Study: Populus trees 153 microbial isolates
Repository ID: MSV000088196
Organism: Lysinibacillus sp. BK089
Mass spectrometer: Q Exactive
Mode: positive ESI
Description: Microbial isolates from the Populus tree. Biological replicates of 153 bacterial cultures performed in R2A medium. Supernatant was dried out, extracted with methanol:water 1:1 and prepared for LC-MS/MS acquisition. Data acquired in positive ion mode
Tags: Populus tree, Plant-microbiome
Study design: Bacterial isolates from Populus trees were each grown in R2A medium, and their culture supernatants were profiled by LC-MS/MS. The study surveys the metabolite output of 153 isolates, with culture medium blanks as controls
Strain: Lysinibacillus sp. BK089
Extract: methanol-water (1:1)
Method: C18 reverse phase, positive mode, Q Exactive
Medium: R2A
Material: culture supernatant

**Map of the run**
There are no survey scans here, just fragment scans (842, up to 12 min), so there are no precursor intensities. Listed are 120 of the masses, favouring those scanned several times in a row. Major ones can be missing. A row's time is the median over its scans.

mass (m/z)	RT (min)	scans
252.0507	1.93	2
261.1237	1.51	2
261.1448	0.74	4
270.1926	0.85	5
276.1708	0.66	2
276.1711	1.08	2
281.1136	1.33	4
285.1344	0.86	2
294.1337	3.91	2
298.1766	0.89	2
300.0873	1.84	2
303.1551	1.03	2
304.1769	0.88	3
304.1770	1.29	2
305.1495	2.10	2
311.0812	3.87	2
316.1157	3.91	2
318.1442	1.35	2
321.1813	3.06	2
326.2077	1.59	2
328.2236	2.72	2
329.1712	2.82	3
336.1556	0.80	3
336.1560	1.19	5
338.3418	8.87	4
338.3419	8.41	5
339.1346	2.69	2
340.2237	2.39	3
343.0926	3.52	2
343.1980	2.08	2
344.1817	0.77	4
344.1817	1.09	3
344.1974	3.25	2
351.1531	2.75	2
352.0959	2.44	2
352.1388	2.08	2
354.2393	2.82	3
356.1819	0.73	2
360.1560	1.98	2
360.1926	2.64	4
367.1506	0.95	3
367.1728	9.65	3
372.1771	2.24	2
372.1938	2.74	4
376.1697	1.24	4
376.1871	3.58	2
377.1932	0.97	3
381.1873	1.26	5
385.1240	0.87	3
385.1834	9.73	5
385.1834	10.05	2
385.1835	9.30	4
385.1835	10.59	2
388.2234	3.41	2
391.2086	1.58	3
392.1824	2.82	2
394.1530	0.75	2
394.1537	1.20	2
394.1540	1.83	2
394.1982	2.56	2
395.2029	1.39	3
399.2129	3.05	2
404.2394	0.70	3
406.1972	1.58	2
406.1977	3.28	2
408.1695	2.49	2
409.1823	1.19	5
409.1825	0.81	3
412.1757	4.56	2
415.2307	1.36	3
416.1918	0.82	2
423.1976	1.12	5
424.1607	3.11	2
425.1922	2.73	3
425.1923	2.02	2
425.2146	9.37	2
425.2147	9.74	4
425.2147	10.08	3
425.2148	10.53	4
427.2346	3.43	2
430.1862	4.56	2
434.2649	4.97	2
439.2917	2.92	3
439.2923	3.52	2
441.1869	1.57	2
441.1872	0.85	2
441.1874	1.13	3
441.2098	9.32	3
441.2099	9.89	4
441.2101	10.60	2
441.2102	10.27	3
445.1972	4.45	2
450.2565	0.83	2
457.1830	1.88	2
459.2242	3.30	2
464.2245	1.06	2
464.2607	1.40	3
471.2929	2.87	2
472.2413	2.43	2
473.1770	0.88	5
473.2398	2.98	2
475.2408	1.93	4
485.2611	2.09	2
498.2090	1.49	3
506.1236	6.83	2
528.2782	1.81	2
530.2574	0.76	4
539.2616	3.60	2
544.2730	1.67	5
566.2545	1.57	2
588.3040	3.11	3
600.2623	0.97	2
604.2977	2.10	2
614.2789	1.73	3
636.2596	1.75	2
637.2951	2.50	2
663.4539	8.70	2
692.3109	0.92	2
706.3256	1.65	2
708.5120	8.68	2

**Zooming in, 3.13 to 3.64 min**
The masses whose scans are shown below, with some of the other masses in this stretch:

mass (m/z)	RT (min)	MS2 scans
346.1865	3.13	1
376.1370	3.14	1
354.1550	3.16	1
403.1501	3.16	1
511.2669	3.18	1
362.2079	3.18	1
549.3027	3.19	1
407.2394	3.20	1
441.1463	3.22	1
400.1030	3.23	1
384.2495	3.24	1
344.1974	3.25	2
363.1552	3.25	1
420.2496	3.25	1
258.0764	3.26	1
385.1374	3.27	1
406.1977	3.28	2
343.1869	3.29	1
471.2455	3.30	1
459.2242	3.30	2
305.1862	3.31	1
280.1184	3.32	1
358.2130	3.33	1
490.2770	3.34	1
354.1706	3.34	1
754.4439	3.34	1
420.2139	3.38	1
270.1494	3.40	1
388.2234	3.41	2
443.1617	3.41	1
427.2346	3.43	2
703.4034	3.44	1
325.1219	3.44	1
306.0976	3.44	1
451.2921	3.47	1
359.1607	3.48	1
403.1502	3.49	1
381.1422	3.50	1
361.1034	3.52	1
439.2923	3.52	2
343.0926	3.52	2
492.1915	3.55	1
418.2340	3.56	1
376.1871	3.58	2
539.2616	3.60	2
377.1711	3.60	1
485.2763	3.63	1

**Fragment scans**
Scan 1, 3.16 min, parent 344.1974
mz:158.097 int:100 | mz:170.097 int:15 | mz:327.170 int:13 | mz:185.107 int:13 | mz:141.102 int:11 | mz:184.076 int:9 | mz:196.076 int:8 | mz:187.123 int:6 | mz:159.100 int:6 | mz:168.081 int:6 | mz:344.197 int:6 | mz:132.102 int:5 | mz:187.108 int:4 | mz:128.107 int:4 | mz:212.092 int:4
Likely formula C19H25N3O3 ([M+H]+, ion C19H26N3O3+). Estimated probability 1.00. Likely class: Carboxylic acids and derivatives.
Ranked candidates for C19H25N3O3 [M+H]+: 0.11 CCC(C)C(NC(=O)C1Cc2c([nH]c3ccccc23)C(C)N1)C(=O)O (in silico); 0.03 CC(C)CC(NC(=O)C1Cc2c([nH]c3ccccc23)C(C)N1)C(=O)O (in silico); 0.86 none of these
Peaks: m/z 128.107 C7H14NO+; m/z 132.102 C6H14NO2+; m/z 141.102 C7H13N2O+; m/z 158.097 C11H12N+; m/z 168.081 C12H10N+; m/z 170.097 C12H12N+; m/z 184.076 C12H10NO+; m/z 185.107 C12H13N2+; m/z 187.108 C8H15N2O3+; m/z 187.123 C12H15N2+; m/z 196.076 C13H10NO+; m/z 327.170 C19H23N2O3+ (NH3 lost); m/z 344.197 C19H26N3O3+ (precursor)

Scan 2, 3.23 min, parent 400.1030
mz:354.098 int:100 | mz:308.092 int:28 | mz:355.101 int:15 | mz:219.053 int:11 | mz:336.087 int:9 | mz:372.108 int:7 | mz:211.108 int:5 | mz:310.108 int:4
Best ion formula, uncertain: C20H18NO8+. Estimated probability 0.68.
Peaks: m/z 219.053 C11H9NO4+•; m/z 308.092 C18H14NO4+ (C2H4O4 lost); m/z 310.108 C18H16NO4+ (C2H2O4 lost); m/z 336.087 C19H14NO5+ (CH2O2 + H2O lost); m/z 354.098 C19H16NO6+ (CH2O2 lost); m/z 372.108 C19H18NO7+ (CO lost)

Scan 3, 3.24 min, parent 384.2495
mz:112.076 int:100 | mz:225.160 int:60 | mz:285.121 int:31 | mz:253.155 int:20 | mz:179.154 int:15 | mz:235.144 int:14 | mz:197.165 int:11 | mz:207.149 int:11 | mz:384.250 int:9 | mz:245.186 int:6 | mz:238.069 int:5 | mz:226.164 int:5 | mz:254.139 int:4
Likely formula C19H33N3O5 ([M+H]+, ion C19H34N3O5+). Estimated probability 0.99. Likely class: Carboxylic acids and derivatives.
Peaks: m/z 112.076 C6H10NO+; m/z 179.154 C11H19N2+; m/z 197.165 C11H21N2O+; m/z 207.149 C12H19N2O+; m/z 225.160 C12H21N2O2+; m/z 235.144 C13H19N2O2+; m/z 245.186 C12H25N2O3+; m/z 253.155 C13H21N2O3+; m/z 254.139 C13H20NO4+; m/z 384.250 C19H34N3O5+ (precursor)

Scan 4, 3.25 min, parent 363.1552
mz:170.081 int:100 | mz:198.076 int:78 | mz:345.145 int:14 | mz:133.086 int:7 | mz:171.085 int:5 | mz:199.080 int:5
Likely formula C18H22N2O6 ([M+H]+, ion C18H23N2O6+). Estimated probability 0.99.
Ranked candidates for C18H22N2O6 [M+H]+: 0.19 O=C(O)CCC(=O)N1CCCC1C(=O)NC(Cc1ccccc1)C(=O)O (in silico); 0.81 none of these
Peaks: m/z 133.086 C6H13O3+; m/z 170.081 C8H12NO3+; m/z 198.076 C9H12NO4+; m/z 345.145 C18H21N2O5+ (H2O lost)

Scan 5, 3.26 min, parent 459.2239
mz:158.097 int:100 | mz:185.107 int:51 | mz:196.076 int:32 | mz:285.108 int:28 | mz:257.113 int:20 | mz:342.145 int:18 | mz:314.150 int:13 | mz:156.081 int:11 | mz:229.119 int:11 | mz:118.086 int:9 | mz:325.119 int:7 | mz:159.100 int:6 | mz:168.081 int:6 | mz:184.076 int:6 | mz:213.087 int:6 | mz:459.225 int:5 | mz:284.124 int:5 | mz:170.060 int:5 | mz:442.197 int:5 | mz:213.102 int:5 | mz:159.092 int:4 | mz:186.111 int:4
Likely formula C23H30N4O6 ([M+H]+, ion C23H31N4O6+). Estimated probability 1.00.
Peaks: m/z 118.086 C5H12NO2+; m/z 156.081 C11H10N+; m/z 158.097 C11H12N+; m/z 159.092 C10H11N2+; m/z 168.081 C12H10N+; m/z 170.060 C11H8NO+; m/z 184.076 C12H10NO+; m/z 185.107 C12H13N2+; m/z 196.076 C13H10NO+; m/z 213.087 C9H13N2O4+; m/z 213.102 C13H13N2O+; m/z 229.119 C10H17N2O4+; m/z 257.113 C11H17N2O5+; m/z 284.124 C12H18N3O5+; m/z 285.108 C12H17N2O6+; m/z 314.150 C17H20N3O3+; m/z 325.119 C18H17N2O4+; m/z 342.145 C18H20N3O4+; m/z 442.197 C23H28N3O6+ (NH3 lost); m/z 459.225 C23H31N4O6+ (precursor)

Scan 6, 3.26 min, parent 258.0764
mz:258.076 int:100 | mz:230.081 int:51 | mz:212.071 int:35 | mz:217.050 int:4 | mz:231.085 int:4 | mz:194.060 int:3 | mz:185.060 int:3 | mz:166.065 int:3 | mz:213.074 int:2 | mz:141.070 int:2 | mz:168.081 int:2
Likely formula C14H11NO4 ([M+H]+, ion C14H12NO4+). Estimated probability 1.00.
Peaks: m/z 141.070 C11H9+; m/z 166.065 C12H8N+ (C2H4O4 lost); m/z 168.081 C12H10N+ (C2H2O4 lost); m/z 185.060 C12H9O2+ (C2H3NO2 lost); m/z 194.060 C13H8NO+ (CH2O2 + H2O lost); m/z 212.071 C13H10NO2+ (CH2O2 lost); m/z 217.050 C12H9O4+ (C2H3N lost); m/z 230.081 C13H12NO3+ (CO lost); m/z 258.076 C14H12NO4+ (precursor)

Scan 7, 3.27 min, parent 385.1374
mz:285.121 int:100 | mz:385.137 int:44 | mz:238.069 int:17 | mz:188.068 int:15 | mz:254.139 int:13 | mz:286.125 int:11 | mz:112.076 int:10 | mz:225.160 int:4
Appears at about the same time as scan 4, and the two masses fit one molecule, C18H22N2O6, as [M+H]+ there and [M+Na]+ here. The ion is then C18H22N2NaO6+.
Ranked candidates for C18H22N2O6 [M+Na]+: 0.17 O=C(O)CCC(=O)N1CCCC1C(=O)NC(Cc1ccccc1)C(=O)O (in silico); 0.83 none of these
Peaks: m/z 112.076 C6H10NO+; m/z 188.068 C9H11NNaO2+; m/z 238.069 C9H13NNaO5+; m/z 254.139 C13H20NO4+; m/z 285.121 C14H18N2NaO3+; m/z 385.137 C18H22N2NaO6+ (precursor)

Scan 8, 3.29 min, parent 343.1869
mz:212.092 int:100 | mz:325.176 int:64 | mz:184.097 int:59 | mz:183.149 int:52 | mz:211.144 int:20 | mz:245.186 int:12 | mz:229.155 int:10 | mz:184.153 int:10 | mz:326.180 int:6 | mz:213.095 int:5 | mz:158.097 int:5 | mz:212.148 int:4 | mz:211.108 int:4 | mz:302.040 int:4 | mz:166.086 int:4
Likely formula C16H26N2O6 ([M+H]+, ion C16H27N2O6+). Estimated probability 0.98.
Ranked candidates for C16H26N2O6 [M+H]+: 0.07 CCC(C)C(NC(=O)C1CCCN1C(=O)CCCC(=O)O)C(=O)O (in silico); 0.05 CC(C)CC(NC(=O)C1CCCN1C(=O)CCCC(=O)O)C(=O)O (in silico); 0.88 none of these
Peaks: m/z 158.097 C11H12N+; m/z 166.086 C9H12NO2+; m/z 183.149 C10H19N2O+; m/z 184.097 C9H14NO3+; m/z 211.108 C10H15N2O3+; m/z 211.144 C11H19N2O2+; m/z 212.092 C10H14NO4+; m/z 229.155 C11H21N2O3+; m/z 245.186 C12H25N2O3+ (C4H2O3 lost); m/z 325.176 C16H25N2O5+ (H2O lost)

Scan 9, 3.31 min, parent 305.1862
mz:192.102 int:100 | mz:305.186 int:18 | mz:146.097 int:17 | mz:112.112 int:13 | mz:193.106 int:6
Likely formula C17H24N2O3 ([M+H]+, ion C17H25N2O3+). Estimated probability 0.77. Likely class: Carboxylic acids and derivatives.
Peaks: m/z 112.112 C7H14N+; m/z 146.097 C10H12N+; m/z 192.102 C11H14NO2+; m/z 305.186 C17H25N2O3+ (precursor)

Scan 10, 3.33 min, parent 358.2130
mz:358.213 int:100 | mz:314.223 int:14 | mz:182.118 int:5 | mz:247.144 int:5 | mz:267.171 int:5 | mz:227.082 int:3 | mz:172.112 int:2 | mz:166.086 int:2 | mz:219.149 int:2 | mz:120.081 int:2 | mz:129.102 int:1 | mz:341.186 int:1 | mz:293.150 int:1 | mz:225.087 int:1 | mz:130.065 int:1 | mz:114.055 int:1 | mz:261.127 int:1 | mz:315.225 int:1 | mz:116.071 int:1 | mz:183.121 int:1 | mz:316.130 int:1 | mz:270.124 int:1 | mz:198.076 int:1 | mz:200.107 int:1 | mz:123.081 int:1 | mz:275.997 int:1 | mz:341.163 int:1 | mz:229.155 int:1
Best ion formula, uncertain: C20H28N3O3+. Estimated probability 0.59.
Peaks: m/z 114.055 C5H8NO2+; m/z 116.071 C5H10NO2+; m/z 123.081 C8H11O+; m/z 130.065 C9H8N+; m/z 166.086 C9H12NO2+; m/z 172.112 C12H14N+; m/z 182.118 C10H16NO2+; m/z 200.107 C13H14NO+; m/z 219.149 C13H19N2O+; m/z 227.082 C13H11N2O2+; m/z 229.155 C11H21N2O3+; m/z 247.144 C14H19N2O2+; m/z 261.127 C19H17O+; m/z 267.171 C14H23N2O3+ (C6H5N lost); m/z 270.124 C15H16N3O2+ (C5H12O lost); m/z 314.223 C19H28N3O+ (CO2 lost); m/z 341.186 C20H25N2O3+ (NH3 lost); m/z 358.213 C20H28N3O3+ (precursor)

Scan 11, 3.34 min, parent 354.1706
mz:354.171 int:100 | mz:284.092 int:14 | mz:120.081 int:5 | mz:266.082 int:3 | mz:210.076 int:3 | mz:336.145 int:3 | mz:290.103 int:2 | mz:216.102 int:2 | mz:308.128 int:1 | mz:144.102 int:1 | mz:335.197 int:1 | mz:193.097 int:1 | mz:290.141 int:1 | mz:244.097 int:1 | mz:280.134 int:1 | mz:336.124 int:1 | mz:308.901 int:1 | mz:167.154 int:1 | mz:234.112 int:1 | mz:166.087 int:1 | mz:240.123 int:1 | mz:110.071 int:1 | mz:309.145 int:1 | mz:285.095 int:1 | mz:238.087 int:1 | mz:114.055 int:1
Best ion formula, uncertain: C21H24NO4+. Estimated probability 0.82.
Peaks: m/z 114.055 C5H8NO2+; m/z 144.102 C7H14NO2+; m/z 166.087 C9H12NO2+; m/z 210.076 C10H12NO4+; m/z 216.102 C13H14NO2+; m/z 234.112 C13H16NO3+; m/z 238.087 C15H12NO2+; m/z 240.123 C12H18NO4+; m/z 244.097 C14H14NO3+; m/z 266.082 C16H12NO3+ (C5H12O lost); m/z 280.134 C18H18NO2+ (C3H6O2 lost); m/z 284.092 C16H14NO4+ (C5H10 lost); m/z 308.128 C19H18NO3+ (C2H6O lost); m/z 354.171 C21H24NO4+ (precursor)

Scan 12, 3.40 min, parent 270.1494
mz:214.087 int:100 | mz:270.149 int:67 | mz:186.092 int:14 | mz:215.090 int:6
Best ion formula, uncertain: C17H20NO2+. Estimated probability 0.64.
Peaks: m/z 186.092 C12H12NO+ (C5H8O lost); m/z 214.087 C13H12NO2+ (C4H8 lost); m/z 270.149 C17H20NO2+ (precursor)

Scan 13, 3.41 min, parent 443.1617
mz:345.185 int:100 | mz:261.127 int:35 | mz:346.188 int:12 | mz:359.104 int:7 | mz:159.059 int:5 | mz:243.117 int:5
Likely formula C16H31N2O8PS ([M+H]+, ion C16H32N2O8PS+). Estimated probability 0.93.
Ranked candidates for C16H31N2O8PS [M+H]+: 0.13 CCCCC(=O)SCCNC(=O)CCNC(=O)C(O)C(C)(C)COP(=O)(O)O (in silico); 0.06 CC(C)CC(=O)SCCNC(=O)CCNC(=O)C(O)C(C)(C)COP(=O)(O)O (in silico); 0.81 none of these
Peaks: m/z 159.059 C6H11N2OS+; m/z 243.117 C11H19N2O2S+; m/z 261.127 C11H21N2O3S+; m/z 345.185 C16H29N2O4S+ (H3PO4 lost); m/z 359.104 C11H24N2O7PS+ (C5H8O lost)

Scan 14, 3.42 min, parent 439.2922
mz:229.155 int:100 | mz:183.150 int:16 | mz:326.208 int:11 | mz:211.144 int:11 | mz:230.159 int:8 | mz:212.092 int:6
Likely formula C22H38N4O5 ([M+H]+, ion C22H39N4O5+). Estimated probability 0.96.
Ranked candidates for C22H38N4O5 [M+H]+: 0.13 CC(C)CC(N)C(=O)N1CCCC1C(=O)N1CCCC1C(=O)NC(CC(C)C)C(=O)O; 0.06 CCC(C)C(N)C(=O)N1CCCC1C(=O)N1CCCC1C(=O)NC(CC(C)C)C(=O)O (in silico); 0.05 CCC(C)C(N)C(=O)N1CCCC1C(=O)N1CCCC1C(=O)NC(C(=O)O)C(C)CC (in silico); 0.04 CCC(C)C(NC(=O)C1CCCN1C(=O)C1CCCN1C(=O)C(N)CC(C)C)C(=O)O (in silico); 0.72 none of these
Peaks: m/z 183.150 C10H19N2O+; m/z 211.144 C11H19N2O2+; m/z 212.092 C10H14NO4+; m/z 229.155 C11H21N2O3+; m/z 326.208 C16H28N3O4+

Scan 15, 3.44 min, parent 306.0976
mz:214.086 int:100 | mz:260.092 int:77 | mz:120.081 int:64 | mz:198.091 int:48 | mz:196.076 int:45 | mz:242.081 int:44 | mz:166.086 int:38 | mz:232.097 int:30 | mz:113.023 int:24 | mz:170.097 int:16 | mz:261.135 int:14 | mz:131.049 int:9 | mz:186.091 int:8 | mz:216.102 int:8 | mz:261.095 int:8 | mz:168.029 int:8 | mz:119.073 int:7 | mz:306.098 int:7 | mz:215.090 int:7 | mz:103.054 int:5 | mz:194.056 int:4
Likely formula C15H15NO6 ([M+H]+, ion C15H16NO6+). Estimated probability 0.92. Likely class: Carboxylic acids and derivatives.
Peaks: m/z 103.054 C8H7+; m/z 113.023 C5H5O3+; m/z 131.049 C9H7O+; m/z 166.086 C9H12NO2+; m/z 168.029 C7H6NO4+; m/z 170.097 C12H12N+; m/z 186.091 C12H12NO+; m/z 196.076 C13H10NO+; m/z 198.091 C13H12NO+; m/z 214.086 C13H12NO2+ (C2H4O4 lost); m/z 216.102 C13H14NO2+ (C2H2O4 lost); m/z 232.097 C13H14NO3+ (C2H2O3 lost); m/z 242.081 C14H12NO3+ (CH2O2 + H2O lost); m/z 260.092 C14H14NO4+ (CH2O2 lost); m/z 306.098 C15H16NO6+ (precursor)

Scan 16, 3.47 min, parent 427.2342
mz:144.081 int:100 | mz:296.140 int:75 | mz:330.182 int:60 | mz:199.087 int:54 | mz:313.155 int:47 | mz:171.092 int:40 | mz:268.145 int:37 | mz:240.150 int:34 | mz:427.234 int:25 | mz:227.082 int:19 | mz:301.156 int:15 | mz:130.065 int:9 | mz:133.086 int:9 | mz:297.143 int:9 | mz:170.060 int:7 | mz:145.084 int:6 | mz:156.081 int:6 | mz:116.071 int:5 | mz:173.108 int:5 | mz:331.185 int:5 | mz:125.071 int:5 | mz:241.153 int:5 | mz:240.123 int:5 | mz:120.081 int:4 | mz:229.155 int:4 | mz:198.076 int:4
Likely formula C23H30N4O4 ([M+H]+, ion C23H31N4O4+). Estimated probability 0.98. Likely class: Carboxylic acids and derivatives.
Peaks: m/z 116.071 C5H10NO2+; m/z 125.071 C6H9N2O+; m/z 130.065 C9H8N+; m/z 144.081 C10H10N+; m/z 156.081 C11H10N+; m/z 170.060 C11H8NO+; m/z 171.092 C11H11N2+; m/z 173.108 C11H13N2+; m/z 198.076 C9H12NO4+; m/z 199.087 C12H11N2O+; m/z 227.082 C13H11N2O2+; m/z 229.155 C11H21N2O3+; m/z 240.123 C12H18NO4+; m/z 240.150 C15H18N3+; m/z 268.145 C16H18N3O+; m/z 296.140 C17H18N3O2+; m/z 301.156 C17H21N2O3+; m/z 313.155 C18H21N2O3+; m/z 330.182 C18H24N3O3+ (C5H7NO lost); m/z 427.234 C23H31N4O4+ (precursor)

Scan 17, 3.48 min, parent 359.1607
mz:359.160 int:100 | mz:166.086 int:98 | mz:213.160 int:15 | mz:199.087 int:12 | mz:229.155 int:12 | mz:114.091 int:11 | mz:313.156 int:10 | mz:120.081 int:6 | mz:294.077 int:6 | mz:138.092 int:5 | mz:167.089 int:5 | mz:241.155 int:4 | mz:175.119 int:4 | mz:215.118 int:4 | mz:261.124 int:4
Best ion formula, uncertain: C19H23N2O5+. Estimated probability 0.82.
Peaks: m/z 114.091 C6H12NO+; m/z 138.092 C8H12NO+; m/z 166.086 C9H12NO2+; m/z 199.087 C12H11N2O+; m/z 215.118 C13H15N2O+; m/z 261.124 C14H17N2O3+ (C5H6O2 lost); m/z 313.156 C18H21N2O3+ (CH2O2 lost); m/z 359.160 C19H23N2O5+ (precursor)

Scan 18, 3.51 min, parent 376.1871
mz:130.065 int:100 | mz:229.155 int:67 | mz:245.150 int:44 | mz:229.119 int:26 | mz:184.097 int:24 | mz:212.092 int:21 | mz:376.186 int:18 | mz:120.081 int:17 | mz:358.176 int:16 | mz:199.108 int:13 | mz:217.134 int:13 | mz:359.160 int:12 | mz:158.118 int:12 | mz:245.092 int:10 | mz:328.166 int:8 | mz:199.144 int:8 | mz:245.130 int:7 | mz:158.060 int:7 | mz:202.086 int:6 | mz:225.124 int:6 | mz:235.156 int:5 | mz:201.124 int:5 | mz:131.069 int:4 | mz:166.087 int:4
Likely formula C19H25N3O5 ([M+H]+, ion C19H26N3O5+). Estimated probability 0.93.
Peaks: m/z 130.065 C9H8N+; m/z 158.060 C10H8NO+; m/z 158.118 C8H16NO2+; m/z 166.087 C9H12NO2+; m/z 184.097 C9H14NO3+; m/z 199.108 C9H15N2O3+; m/z 199.144 C10H19N2O2+; m/z 201.124 C9H17N2O3+; m/z 202.086 C12H12NO2+; m/z 212.092 C10H14NO4+; m/z 217.134 C13H17N2O+; m/z 225.124 C11H17N2O3+; m/z 229.119 C10H17N2O4+; m/z 229.155 C11H21N2O3+; m/z 245.092 C13H13N2O3+; m/z 245.150 C11H21N2O4+; m/z 328.166 C18H22N3O3+ (CH4O2 lost); m/z 358.176 C19H24N3O4+ (H2O lost); m/z 359.160 C19H23N2O5+ (NH3 lost); m/z 376.186 C19H26N3O5+ (precursor)

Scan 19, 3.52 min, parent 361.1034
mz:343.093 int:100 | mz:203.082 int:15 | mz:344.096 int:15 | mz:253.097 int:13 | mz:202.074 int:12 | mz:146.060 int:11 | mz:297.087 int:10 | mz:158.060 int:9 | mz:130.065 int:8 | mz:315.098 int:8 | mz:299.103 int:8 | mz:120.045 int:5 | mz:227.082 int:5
Likely formula C17H16N2O7 ([M+H]+, ion C17H17N2O7+). Estimated probability 0.71.
Peaks: m/z 120.045 C7H6NO+; m/z 130.065 C9H8N+; m/z 146.060 C9H8NO+; m/z 158.060 C10H8NO+; m/z 202.074 C11H10N2O2+•; m/z 203.082 C11H11N2O2+; m/z 227.082 C13H11N2O2+; m/z 253.097 C15H13N2O2+; m/z 297.087 C16H13N2O4+ (CH2O2 + H2O lost); m/z 299.103 C16H15N2O4+ (CH2O3 lost); m/z 315.098 C16H15N2O5+ (CH2O2 lost); m/z 343.093 C17H15N2O6+ (H2O lost)

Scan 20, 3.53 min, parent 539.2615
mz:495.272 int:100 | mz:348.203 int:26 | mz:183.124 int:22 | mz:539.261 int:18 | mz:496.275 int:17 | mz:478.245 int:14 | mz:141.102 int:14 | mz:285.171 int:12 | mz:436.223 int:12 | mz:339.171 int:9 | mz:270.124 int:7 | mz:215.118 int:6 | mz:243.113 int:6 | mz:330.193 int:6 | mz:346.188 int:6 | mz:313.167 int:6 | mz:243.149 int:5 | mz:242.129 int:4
Likely formula C27H34N6O6 ([M+H]+, ion C27H35N6O6+). Estimated probability 0.95.
Peaks: m/z 141.102 C7H13N2O+; m/z 183.124 C8H15N4O+; m/z 215.118 C13H15N2O+; m/z 242.129 C14H16N3O+; m/z 243.113 C14H15N2O2+; m/z 243.149 C15H19N2O+; m/z 270.124 C15H16N3O2+; m/z 285.171 C16H21N4O+; m/z 313.167 C17H21N4O2+; m/z 339.171 C20H23N2O3+; m/z 346.188 C17H24N5O3+; m/z 348.203 C17H26N5O3+; m/z 436.223 C25H30N3O4+; m/z 478.245 C26H32N5O4+ (CH3NO2 lost); m/z 495.272 C26H35N6O4+ (CO2 lost); m/z 539.261 C27H35N6O6+ (precursor)

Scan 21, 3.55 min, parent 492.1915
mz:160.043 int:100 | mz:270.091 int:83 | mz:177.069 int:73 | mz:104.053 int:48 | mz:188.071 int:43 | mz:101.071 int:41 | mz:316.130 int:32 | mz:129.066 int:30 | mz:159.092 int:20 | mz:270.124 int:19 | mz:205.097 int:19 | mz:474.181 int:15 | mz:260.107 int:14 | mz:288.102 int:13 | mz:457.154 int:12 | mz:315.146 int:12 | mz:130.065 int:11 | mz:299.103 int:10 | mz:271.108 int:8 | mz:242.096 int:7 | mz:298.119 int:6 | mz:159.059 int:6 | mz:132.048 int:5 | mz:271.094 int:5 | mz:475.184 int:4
Likely formula C22H29N5O6S ([M+H]+, ion C22H30N5O6S+). Estimated probability 1.00.
Ranked candidates for C22H29N5O6S [M+H]+: 0.10 CSCCC(NC=O)C(=O)NC(CCC(N)=O)C(=O)NC(Cc1c[nH]c2ccccc12)C(=O)O (in silico); 0.90 none of these
Peaks: m/z 101.071 C4H9N2O+; m/z 104.053 C4H10NS+; m/z 129.066 C5H9N2O2+; m/z 130.065 C9H8N+; m/z 132.048 C5H10NOS+; m/z 159.059 C6H11N2OS+; m/z 159.092 C10H11N2+; m/z 160.043 C6H10NO2S+; m/z 188.071 C11H10NO2+; m/z 205.097 C11H13N2O2+; m/z 315.146 C16H19N4O3+; m/z 457.154 C22H25N4O5S+ (H2O + NH3 lost); m/z 474.181 C22H28N5O5S+ (H2O lost)

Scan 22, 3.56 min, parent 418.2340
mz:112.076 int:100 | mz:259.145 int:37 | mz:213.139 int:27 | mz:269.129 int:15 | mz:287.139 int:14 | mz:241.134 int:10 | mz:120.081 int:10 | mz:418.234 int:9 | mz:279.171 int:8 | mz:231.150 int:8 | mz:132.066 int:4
Likely formula C22H31N3O5 ([M+H]+, ion C22H32N3O5+). Estimated probability 0.88.
Peaks: m/z 112.076 C6H10NO+; m/z 132.066 C5H10NO3+; m/z 213.139 C14H17N2+; m/z 231.150 C14H19N2O+; m/z 241.134 C15H17N2O+; m/z 259.145 C15H19N2O2+; m/z 269.129 C16H17N2O2+; m/z 279.171 C15H23N2O3+; m/z 287.139 C16H19N2O3+; m/z 418.234 C22H32N3O5+ (precursor)

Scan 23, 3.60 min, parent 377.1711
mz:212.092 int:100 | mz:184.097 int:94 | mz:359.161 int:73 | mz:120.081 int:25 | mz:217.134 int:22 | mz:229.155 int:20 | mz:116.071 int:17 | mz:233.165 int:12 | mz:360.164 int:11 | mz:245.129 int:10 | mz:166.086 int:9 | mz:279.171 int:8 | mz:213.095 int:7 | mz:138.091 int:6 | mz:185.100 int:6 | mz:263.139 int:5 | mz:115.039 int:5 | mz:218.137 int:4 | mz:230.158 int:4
Likely formula C19H24N2O6 ([M+H]+, ion C19H25N2O6+). Estimated probability 0.97. Likely class: Carboxylic acids and derivatives.
Ranked candidates for C19H24N2O6 [M+H]+: 0.16 O=C(O)CCCC(=O)N1CCCC1C(=O)NC(Cc1ccccc1)C(=O)O (in silico); 0.84 none of these
Peaks: m/z 115.039 C5H7O3+; m/z 116.071 C5H10NO2+; m/z 138.091 C8H12NO+; m/z 166.086 C9H12NO2+; m/z 184.097 C9H14NO3+; m/z 212.092 C10H14NO4+; m/z 217.134 C13H17N2O+; m/z 229.155 C11H21N2O3+; m/z 233.165 C14H21N2O+; m/z 245.129 C14H17N2O2+; m/z 263.139 C14H19N2O3+; m/z 279.171 C15H23N2O3+ (C4H2O3 lost); m/z 359.161 C19H23N2O5+ (H2O lost)

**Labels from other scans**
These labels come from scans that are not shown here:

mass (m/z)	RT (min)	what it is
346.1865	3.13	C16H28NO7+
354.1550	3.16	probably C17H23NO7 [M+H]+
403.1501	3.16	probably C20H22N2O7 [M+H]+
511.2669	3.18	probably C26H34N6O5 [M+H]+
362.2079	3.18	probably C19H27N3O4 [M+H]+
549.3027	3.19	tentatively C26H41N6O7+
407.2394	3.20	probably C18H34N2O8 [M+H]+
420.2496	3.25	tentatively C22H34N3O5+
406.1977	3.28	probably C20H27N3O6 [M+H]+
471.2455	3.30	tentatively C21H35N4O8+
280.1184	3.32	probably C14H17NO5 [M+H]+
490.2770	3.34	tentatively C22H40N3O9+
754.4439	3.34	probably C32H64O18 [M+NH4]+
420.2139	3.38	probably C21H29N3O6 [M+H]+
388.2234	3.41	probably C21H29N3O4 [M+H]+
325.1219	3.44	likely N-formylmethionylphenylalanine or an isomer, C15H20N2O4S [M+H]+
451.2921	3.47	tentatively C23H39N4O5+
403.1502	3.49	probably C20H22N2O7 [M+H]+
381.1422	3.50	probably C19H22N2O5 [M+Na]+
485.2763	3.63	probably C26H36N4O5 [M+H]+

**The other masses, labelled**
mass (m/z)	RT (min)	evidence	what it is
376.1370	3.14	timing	probably [M+Na]+ of the molecule that gives 354.1550 (C17H23NO7)
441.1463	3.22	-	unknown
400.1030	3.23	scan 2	tentatively C20H18NO8+
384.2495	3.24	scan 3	probably C19H33N3O5 [M+H]+
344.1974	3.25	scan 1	probably C19H25N3O3 [M+H]+
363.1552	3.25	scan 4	probably C18H22N2O6 [M+H]+
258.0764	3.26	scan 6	probably C14H11NO4 [M+H]+
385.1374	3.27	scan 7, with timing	probably [M+Na]+ of the molecule that gives 363.1552 (C18H22N2O6)
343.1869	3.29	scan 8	probably C16H26N2O6 [M+H]+
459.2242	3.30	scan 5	probably C23H30N4O6 [M+H]+
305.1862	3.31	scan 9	probably C17H24N2O3 [M+H]+
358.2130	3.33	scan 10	tentatively C20H28N3O3+
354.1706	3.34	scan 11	tentatively C21H24NO4+
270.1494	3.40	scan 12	tentatively C17H20NO2+
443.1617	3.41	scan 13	probably C16H31N2O8PS [M+H]+
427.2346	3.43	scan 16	probably C23H30N4O4 [M+H]+
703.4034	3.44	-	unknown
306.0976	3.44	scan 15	probably C15H15NO6 [M+H]+
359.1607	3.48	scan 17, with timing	probably [M+H]+ of the molecule that gives 381.1422 (C19H22N2O5)
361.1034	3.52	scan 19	probably C17H16N2O7 [M+H]+
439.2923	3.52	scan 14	probably C22H38N4O5 [M+H]+
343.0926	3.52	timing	probably [M+H-H2O]+ of the molecule that gives 361.1034 (C17H16N2O7)
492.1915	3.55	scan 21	probably C22H29N5O6S [M+H]+
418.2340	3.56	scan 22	probably C22H31N3O5 [M+H]+
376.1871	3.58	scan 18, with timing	probably [M+NH4]+ of the molecule that gives 381.1422 (C19H22N2O5)
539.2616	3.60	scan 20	probably C27H34N6O6 [M+H]+
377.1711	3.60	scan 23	probably C19H24N2O6 [M+H]+

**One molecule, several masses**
- At 3.16 min, 2 masses probably come from one molecule, C17H23NO7: 354.1550 [M+H]+ and 376.1370 [M+Na]+.
- At 3.25 min, 2 masses probably come from one molecule, C18H22N2O6: 363.1552 [M+H]+ and 385.1374 [M+Na]+.
- At 3.50 min, 3 masses probably come from one molecule, C19H22N2O5: 381.1422 [M+Na]+, 359.1607 [M+H]+ and 376.1871 [M+NH4]+.
- At 3.52 min, 2 masses probably come from one molecule, C17H16N2O7: 361.1034 [M+H]+ and 343.0926 [M+H-H2O]+.